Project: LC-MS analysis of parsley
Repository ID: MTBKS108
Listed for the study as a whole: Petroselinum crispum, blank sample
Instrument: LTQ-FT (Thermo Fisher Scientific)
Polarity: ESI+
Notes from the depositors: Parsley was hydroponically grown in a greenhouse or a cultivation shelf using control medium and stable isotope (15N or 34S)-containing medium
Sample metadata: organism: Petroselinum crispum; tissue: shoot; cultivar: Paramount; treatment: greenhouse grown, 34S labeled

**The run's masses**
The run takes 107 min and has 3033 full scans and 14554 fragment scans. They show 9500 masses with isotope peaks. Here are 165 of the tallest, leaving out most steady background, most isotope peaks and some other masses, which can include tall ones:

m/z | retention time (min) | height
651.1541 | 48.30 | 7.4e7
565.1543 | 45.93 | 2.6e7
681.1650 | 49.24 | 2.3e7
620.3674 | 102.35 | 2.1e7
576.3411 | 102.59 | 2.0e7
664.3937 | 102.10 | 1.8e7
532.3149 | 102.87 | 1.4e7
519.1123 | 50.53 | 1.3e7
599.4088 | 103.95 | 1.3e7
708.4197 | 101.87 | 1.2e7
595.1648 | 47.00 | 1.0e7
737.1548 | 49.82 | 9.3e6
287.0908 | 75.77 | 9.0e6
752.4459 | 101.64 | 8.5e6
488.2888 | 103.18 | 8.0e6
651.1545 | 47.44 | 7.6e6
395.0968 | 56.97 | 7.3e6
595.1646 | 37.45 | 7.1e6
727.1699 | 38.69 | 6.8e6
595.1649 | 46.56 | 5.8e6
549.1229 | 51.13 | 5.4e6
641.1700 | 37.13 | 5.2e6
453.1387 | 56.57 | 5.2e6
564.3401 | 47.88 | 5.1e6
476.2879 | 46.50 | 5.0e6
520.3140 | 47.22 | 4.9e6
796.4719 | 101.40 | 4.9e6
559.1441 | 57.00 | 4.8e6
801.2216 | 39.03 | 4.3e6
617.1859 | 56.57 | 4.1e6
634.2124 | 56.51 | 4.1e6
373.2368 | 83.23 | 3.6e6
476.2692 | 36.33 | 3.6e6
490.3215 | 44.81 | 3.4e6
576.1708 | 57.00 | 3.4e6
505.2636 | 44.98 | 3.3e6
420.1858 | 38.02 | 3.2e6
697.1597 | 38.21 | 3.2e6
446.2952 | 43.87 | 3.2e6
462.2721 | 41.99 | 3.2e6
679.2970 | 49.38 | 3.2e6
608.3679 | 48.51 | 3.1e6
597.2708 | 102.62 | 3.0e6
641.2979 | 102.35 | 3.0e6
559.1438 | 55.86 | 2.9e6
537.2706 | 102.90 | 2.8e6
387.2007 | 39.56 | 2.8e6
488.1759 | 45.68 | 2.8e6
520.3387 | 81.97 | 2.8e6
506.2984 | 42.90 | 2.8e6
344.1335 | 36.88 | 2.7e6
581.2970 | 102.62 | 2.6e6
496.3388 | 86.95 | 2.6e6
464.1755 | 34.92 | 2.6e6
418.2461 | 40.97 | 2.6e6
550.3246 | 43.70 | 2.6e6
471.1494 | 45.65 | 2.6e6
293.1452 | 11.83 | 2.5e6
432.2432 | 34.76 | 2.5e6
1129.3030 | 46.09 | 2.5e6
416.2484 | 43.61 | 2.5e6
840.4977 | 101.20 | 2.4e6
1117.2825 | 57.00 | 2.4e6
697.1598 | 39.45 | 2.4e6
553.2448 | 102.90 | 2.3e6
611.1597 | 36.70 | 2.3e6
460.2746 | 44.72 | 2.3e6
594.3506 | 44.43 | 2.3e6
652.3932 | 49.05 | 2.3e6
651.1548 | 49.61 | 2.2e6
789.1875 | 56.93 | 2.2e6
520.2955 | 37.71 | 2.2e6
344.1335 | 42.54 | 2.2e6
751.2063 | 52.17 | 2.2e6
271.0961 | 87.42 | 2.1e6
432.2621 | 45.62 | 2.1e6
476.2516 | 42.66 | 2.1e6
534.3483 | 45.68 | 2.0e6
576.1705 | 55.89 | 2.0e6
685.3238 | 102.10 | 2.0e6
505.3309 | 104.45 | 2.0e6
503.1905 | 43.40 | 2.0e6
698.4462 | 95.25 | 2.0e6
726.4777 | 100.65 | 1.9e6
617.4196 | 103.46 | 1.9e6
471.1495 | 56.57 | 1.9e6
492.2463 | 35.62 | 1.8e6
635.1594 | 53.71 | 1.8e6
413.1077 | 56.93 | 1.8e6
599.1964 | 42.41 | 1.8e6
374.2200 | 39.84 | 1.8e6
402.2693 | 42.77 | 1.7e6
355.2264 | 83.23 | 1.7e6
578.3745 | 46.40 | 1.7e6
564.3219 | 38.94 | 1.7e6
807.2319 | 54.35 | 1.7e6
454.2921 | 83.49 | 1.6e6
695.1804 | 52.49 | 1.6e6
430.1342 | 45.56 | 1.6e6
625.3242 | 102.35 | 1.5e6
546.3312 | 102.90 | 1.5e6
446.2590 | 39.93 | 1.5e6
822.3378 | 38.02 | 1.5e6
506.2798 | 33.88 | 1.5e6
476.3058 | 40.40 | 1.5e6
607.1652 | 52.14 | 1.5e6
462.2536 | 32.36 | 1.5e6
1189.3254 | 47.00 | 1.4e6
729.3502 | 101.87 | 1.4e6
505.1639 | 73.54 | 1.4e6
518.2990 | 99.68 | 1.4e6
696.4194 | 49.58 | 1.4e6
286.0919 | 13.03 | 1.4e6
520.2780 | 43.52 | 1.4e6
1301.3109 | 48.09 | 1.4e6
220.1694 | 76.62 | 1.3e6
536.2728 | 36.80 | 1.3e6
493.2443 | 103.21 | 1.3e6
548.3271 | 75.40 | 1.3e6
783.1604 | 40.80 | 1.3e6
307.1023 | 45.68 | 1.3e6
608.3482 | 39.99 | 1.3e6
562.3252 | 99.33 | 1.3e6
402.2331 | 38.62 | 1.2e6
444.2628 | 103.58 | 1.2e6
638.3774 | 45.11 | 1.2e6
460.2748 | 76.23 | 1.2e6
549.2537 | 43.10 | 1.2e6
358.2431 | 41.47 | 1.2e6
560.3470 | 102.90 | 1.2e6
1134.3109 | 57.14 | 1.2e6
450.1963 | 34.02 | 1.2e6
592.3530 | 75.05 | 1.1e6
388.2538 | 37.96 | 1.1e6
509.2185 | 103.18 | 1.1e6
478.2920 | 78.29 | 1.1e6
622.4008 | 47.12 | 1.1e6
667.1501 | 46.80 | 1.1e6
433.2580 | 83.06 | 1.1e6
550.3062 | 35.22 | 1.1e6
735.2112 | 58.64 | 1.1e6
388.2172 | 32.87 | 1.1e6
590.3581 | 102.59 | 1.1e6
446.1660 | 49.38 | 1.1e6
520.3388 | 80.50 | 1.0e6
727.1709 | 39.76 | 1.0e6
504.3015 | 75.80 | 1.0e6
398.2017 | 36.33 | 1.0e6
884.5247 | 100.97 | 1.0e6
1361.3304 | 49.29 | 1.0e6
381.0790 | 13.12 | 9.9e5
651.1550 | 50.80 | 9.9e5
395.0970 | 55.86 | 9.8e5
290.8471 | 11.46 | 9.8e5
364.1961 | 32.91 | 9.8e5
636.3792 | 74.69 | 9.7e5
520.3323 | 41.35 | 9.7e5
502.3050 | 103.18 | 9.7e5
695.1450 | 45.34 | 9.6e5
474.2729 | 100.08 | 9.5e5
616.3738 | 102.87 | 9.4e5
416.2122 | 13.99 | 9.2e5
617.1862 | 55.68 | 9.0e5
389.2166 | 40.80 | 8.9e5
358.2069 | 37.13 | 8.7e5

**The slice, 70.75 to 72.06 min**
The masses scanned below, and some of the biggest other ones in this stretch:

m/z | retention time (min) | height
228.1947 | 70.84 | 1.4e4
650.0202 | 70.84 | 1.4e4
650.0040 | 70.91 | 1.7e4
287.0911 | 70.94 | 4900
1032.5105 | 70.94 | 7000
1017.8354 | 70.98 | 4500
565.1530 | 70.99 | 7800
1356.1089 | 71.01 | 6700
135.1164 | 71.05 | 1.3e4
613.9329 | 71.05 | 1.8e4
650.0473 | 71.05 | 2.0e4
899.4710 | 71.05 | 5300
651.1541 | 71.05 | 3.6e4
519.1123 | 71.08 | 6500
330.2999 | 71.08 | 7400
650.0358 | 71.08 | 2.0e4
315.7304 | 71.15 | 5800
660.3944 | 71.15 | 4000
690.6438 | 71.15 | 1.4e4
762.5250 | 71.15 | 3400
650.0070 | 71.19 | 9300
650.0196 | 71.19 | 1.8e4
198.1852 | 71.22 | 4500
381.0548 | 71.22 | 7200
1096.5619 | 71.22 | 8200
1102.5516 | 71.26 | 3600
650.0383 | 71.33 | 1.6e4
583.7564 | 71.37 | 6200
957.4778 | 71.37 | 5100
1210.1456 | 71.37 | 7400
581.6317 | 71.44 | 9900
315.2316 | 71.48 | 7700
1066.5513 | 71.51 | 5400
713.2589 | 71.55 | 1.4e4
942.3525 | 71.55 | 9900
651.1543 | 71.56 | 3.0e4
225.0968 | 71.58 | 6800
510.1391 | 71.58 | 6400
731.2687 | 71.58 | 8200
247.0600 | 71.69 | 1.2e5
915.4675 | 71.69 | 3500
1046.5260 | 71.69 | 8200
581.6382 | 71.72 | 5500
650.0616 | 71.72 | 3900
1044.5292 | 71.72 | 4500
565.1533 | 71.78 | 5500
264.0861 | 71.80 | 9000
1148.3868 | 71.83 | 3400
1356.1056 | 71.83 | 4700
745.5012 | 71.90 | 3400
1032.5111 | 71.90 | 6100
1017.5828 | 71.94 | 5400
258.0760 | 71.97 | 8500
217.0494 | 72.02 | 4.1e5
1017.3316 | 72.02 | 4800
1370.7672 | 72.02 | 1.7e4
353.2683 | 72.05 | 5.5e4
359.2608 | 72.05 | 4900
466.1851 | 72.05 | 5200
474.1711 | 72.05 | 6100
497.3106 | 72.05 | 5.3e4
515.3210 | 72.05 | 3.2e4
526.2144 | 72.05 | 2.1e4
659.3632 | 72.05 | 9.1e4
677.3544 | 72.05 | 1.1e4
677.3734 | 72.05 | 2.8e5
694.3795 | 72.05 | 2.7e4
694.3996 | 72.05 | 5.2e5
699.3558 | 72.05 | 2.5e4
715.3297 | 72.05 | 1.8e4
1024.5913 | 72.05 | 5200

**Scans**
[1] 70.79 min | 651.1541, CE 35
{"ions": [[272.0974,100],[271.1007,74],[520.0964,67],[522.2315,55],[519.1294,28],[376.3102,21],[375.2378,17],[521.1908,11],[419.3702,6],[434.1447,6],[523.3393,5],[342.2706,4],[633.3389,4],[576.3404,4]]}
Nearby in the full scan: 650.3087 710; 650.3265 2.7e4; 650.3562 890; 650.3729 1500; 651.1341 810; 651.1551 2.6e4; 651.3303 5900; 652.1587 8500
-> Composition C29H31O17+; not identified further. A better scan would help confirm this. Much of the strong signal is not assigned to this ion.

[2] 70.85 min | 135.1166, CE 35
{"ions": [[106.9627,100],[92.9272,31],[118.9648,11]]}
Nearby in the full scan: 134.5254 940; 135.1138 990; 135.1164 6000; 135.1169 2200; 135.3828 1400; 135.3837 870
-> Composition C10H15+; not identified further. A better scan would help confirm this. Much of the strong signal is not assigned to this ion. The spectrum may be mixed.

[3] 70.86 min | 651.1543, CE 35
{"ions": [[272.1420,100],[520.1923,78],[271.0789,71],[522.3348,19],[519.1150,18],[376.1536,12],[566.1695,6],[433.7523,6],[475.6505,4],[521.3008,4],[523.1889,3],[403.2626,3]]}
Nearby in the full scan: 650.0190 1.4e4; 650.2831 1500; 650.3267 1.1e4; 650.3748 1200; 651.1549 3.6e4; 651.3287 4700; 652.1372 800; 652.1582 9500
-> Composition C29H31O17+; not identified further. A better scan would help confirm this.

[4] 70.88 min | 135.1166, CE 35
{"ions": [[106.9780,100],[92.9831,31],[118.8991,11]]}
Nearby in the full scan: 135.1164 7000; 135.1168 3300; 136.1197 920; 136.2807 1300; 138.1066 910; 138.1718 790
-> Composition C10H15+; not identified further. A better scan would help confirm this. Much of the strong signal is not assigned to this ion.

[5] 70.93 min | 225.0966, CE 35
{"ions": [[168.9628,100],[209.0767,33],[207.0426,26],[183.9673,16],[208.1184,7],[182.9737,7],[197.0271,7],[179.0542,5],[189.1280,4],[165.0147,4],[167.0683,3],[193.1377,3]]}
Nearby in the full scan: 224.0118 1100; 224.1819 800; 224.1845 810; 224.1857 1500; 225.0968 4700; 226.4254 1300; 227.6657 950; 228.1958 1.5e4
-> Tentative composition C8H17O7+. Another ion of the same compound would help confirm this. Much of the strong signal is not assigned to this ion.

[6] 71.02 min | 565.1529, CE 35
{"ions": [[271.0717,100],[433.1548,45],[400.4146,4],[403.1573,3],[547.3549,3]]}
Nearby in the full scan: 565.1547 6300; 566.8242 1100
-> Formula candidates: C21H29N2O16+ 0.11.

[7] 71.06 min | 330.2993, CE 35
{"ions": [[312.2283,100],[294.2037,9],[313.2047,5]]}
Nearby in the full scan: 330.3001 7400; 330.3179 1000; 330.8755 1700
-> Tentative composition C19H40NO3+. A better scan would help confirm this. Much of the strong signal is not assigned to this ion.

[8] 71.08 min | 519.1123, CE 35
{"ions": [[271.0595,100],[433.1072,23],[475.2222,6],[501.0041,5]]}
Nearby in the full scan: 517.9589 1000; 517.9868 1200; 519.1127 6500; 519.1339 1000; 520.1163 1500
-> Tentative composition C24H23O13+. Confidence 0.88.
Candidates, with the chance of each:
  O=C(O)CC(=O)OCC1OC(Oc2cc(O)c3c(=O)cc(-c4ccc(O)cc4)oc3c2)C(O)C(O)C1O as [M+H]+: 0.18
  Malonylgenistin, O=C(O)CC(=O)OCC1OC(Oc2cc(O)c3c(=O)c(-c4ccc(O)cc4)coc3c2)C(O)C(O)C1O as [M+H]+: 0.15
  Pelargonidin 3-O-(6-O-malonyl-glucoside), O=C(O)CC(=O)OCC1OC(Oc2cc3c(O)cc(O)cc3[o+]c2-c2ccc(O)cc2)C(O)C(O)C1O as [M]+: 0.07
  none of these: 0.60
Peak assignments:
  271.0595 = C15H11O5+

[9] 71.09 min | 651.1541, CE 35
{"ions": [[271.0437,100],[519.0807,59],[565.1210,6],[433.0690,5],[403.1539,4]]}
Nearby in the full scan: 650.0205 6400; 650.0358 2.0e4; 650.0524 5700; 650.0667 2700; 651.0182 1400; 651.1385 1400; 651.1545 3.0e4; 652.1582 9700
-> Composition C29H31O17+; not identified further. A better scan would help confirm this. Confidence 0.98.
Peak assignments:
  565.1210 = C25H25O15+
  403.1539 = C25H23O5+
  271.0437 = C11H11O8+

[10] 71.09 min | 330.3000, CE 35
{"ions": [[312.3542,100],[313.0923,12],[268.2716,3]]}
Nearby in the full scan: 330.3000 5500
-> Tentative composition C19H40NO3+. Much of the strong signal is not assigned to this ion.

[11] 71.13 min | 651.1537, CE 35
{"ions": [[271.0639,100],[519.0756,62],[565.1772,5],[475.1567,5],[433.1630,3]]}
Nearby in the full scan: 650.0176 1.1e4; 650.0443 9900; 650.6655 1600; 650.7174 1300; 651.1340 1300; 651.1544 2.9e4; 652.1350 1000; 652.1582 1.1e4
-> Tentative composition C29H31O17+.

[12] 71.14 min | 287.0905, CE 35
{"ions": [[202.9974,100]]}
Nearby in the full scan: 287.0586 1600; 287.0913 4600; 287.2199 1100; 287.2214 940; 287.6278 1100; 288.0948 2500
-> Unassigned. The spectrum may be mixed.

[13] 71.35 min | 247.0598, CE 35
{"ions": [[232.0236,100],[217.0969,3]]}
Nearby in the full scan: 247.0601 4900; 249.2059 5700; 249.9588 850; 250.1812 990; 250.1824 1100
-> Composition C13H11O5+; not identified further. A better scan would help confirm this. Much of the strong signal is not assigned to this ion.

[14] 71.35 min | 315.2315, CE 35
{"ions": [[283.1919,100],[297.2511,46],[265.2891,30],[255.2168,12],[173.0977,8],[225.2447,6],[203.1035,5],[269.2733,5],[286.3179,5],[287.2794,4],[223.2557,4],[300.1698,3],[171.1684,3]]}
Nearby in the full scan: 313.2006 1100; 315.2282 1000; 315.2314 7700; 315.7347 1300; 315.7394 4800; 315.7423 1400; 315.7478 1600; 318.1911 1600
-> Composition C21H31O2+; not identified further. A better scan would help confirm this. Much of the strong signal is not assigned to this ion. The spectrum may be mixed.

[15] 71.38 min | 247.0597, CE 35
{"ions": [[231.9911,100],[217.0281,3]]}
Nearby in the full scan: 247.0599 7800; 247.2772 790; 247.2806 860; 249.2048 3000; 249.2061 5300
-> Composition C13H11O5+; not identified further. A better scan would help confirm this. Much of the strong signal is not assigned to this ion.

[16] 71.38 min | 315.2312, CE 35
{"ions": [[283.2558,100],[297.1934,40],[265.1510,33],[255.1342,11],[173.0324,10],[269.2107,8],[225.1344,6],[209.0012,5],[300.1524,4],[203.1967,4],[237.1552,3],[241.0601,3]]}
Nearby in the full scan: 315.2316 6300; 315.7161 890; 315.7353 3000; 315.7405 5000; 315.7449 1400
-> Composition C21H31O2+; not identified further. A better scan would help confirm this. Much of the strong signal is not assigned to this ion. The spectrum may be mixed.

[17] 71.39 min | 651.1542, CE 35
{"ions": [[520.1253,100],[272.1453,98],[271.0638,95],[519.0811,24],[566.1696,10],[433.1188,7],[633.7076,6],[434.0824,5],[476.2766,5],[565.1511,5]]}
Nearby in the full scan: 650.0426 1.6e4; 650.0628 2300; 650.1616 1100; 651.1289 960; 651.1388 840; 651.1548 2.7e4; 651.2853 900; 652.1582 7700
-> Composition C29H31O17+; not identified further. A better scan would help confirm this.

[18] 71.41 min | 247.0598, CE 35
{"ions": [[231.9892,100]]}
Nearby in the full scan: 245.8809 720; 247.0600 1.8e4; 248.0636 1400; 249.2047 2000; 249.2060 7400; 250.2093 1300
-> Composition C13H11O5+; not identified further. A better scan would help confirm this. Much of the strong signal is not assigned to this ion.

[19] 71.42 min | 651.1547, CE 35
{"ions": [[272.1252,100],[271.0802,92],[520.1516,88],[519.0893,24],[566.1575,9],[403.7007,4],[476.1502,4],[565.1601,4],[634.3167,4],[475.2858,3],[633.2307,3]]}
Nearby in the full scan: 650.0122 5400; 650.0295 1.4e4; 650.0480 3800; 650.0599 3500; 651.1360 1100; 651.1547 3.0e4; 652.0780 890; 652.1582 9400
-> Composition C29H31O17+; not identified further. A better scan would help confirm this. Confidence 0.98.
Peak assignments:
  272.1252 = C13H20O6+•
  271.0802 = C12H15O7+

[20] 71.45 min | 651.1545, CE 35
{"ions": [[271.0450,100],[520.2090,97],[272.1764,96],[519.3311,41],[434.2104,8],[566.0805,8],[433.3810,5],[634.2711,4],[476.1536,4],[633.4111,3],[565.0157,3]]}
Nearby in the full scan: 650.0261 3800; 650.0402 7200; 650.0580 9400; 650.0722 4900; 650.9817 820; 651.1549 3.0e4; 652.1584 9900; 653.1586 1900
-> Ion C29H31O17+, likely [M+H]+ of C29H30O17; structure open. A better scan would help confirm this. Confidence 0.77.
Peak assignments:
  272.1764 = C18H24O2+•
  271.0450 = C11H11O8+

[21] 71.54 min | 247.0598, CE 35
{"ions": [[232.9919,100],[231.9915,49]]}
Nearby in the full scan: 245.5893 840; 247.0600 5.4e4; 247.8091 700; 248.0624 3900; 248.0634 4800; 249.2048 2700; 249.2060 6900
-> Composition C13H11O5+; not identified further. A better scan would help confirm this. Much of the strong signal is not assigned to this ion.

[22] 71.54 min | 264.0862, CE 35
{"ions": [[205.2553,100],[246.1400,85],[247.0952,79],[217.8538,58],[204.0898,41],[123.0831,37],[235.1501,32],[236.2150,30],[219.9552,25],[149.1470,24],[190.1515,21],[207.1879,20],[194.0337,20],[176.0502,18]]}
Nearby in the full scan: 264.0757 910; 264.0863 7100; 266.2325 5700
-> Tentative composition C13H14NO5+. Another ion of the same compound would help confirm this. Much of the strong signal is not assigned to this ion.

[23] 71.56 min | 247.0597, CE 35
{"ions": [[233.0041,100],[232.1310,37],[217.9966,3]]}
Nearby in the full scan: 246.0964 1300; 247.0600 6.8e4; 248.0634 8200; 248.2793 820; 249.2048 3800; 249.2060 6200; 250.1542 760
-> Composition C13H11O5+; not identified further. A better scan would help confirm this. Much of the strong signal is not assigned to this ion.

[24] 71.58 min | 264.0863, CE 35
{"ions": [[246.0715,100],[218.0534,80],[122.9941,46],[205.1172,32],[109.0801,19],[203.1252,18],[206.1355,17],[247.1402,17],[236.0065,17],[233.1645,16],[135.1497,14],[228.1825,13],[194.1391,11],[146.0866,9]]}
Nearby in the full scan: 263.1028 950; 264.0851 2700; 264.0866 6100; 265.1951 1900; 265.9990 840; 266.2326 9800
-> Tentative composition C13H14NO5+. Another ion of the same compound would help confirm this. Much of the strong signal is not assigned to this ion.

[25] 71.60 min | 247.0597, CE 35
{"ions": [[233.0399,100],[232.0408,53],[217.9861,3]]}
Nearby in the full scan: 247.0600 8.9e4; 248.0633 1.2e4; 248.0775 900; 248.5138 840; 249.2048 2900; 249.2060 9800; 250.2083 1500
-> Composition C13H11O5+; not identified further. A better scan would help confirm this. Much of the strong signal is not assigned to this ion.

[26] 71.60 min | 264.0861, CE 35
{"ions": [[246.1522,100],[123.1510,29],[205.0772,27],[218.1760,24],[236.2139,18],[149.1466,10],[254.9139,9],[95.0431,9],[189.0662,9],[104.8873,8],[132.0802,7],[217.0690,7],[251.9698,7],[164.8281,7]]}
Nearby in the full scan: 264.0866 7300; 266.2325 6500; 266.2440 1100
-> Tentative composition C13H14NO5+. Another ion of the same compound would help confirm this. Much of the strong signal is not assigned to this ion.

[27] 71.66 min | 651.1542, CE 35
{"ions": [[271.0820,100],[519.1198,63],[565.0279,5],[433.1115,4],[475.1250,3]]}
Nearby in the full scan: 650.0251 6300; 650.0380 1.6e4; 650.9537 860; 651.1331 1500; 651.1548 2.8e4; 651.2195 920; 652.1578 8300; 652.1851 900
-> Composition C29H31O17+; not identified further. A better scan would help confirm this. Confidence 0.98.
Peak assignments:
  433.1115 = C21H21O10+
  271.0820 = C12H15O7+

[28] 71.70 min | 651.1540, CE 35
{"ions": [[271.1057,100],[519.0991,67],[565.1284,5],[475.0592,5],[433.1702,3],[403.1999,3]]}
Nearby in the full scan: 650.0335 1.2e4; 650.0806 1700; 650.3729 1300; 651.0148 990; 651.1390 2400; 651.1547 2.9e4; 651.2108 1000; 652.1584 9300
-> Composition C29H31O17+; not identified further. A better scan would help confirm this. Much of the strong signal is not assigned to this ion.

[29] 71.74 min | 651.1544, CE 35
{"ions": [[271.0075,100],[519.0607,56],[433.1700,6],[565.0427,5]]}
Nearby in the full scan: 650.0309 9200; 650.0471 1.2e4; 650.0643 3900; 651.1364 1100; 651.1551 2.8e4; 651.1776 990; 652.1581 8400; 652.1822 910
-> Ion C29H31O17+, likely [M+H]+ of C29H30O17; structure open. A better scan would help confirm this. Confidence 0.77.
Peak assignments:
  519.0607 = C19H19O17+
  271.0075 = C10H7O9+

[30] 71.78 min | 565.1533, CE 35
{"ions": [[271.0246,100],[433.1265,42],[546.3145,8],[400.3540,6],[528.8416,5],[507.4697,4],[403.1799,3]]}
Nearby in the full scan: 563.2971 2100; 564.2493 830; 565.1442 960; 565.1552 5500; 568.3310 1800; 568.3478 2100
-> Formula candidates: C26H29O14+ 0.35; C19H34O17P+ 0.14.

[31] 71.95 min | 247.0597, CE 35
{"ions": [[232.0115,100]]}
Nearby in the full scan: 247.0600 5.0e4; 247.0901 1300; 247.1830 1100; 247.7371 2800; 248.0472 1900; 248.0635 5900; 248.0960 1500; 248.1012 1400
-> Composition C13H11O5+; not identified further. A better scan would help confirm this. Much of the strong signal is not assigned to this ion.

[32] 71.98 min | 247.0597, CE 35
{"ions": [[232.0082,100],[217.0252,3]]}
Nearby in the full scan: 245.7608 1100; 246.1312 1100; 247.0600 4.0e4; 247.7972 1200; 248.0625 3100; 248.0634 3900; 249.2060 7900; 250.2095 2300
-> Composition C13H11O5+; not identified further. A better scan would help confirm this. Much of the strong signal is not assigned to this ion.

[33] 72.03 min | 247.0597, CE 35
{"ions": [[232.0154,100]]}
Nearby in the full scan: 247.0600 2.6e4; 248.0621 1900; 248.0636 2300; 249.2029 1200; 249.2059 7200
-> Composition C13H11O5+; not identified further. A better scan would help confirm this. Much of the strong signal is not assigned to this ion.

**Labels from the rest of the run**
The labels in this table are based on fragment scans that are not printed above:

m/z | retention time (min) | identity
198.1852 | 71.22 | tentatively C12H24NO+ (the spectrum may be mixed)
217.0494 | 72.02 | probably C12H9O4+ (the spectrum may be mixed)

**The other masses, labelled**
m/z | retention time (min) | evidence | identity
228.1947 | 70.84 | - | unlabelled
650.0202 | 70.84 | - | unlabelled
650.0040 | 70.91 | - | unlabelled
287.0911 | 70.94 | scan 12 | unlabelled
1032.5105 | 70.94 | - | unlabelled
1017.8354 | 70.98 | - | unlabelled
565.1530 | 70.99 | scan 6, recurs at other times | unlabelled (perhaps background, or a peak's tail)
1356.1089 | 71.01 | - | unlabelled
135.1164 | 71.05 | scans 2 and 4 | probably C10H15+ (the spectrum may be mixed)
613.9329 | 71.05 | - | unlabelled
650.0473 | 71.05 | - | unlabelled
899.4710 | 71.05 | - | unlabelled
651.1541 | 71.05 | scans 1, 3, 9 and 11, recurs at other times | probably C29H31O17+ (the spectrum may be mixed) (perhaps background, or a peak's tail)
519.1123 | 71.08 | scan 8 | tentatively C24H23O13+
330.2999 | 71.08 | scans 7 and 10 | tentatively C19H40NO3+ (the spectrum may be mixed)
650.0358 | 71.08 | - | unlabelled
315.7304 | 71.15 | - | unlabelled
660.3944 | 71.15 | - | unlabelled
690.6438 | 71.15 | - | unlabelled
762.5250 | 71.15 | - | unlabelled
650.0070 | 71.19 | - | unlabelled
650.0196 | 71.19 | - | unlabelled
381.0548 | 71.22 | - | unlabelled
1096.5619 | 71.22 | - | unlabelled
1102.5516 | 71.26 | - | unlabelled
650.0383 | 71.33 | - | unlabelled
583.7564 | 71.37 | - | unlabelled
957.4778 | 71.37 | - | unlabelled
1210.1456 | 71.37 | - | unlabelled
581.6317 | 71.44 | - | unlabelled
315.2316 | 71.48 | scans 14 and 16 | probably C21H31O2+ (the spectrum may be mixed)
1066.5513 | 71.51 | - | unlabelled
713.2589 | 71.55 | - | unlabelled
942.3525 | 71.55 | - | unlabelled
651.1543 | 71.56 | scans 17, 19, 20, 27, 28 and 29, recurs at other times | probably C29H30O17 [M+H]+ (perhaps background, or a peak's tail)
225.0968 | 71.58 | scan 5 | tentatively C8H17O7+ (the spectrum may be mixed)
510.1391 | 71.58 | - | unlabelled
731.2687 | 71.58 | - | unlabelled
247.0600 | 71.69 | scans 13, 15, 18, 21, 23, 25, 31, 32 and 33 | probably C13H11O5+ (the spectrum may be mixed)
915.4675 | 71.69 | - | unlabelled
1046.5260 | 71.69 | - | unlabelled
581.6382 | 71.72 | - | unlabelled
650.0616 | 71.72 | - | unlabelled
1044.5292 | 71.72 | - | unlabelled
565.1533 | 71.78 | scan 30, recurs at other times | unlabelled (perhaps background, or a peak's tail)
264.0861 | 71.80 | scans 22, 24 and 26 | tentatively C13H14NO5+ (the spectrum may be mixed)
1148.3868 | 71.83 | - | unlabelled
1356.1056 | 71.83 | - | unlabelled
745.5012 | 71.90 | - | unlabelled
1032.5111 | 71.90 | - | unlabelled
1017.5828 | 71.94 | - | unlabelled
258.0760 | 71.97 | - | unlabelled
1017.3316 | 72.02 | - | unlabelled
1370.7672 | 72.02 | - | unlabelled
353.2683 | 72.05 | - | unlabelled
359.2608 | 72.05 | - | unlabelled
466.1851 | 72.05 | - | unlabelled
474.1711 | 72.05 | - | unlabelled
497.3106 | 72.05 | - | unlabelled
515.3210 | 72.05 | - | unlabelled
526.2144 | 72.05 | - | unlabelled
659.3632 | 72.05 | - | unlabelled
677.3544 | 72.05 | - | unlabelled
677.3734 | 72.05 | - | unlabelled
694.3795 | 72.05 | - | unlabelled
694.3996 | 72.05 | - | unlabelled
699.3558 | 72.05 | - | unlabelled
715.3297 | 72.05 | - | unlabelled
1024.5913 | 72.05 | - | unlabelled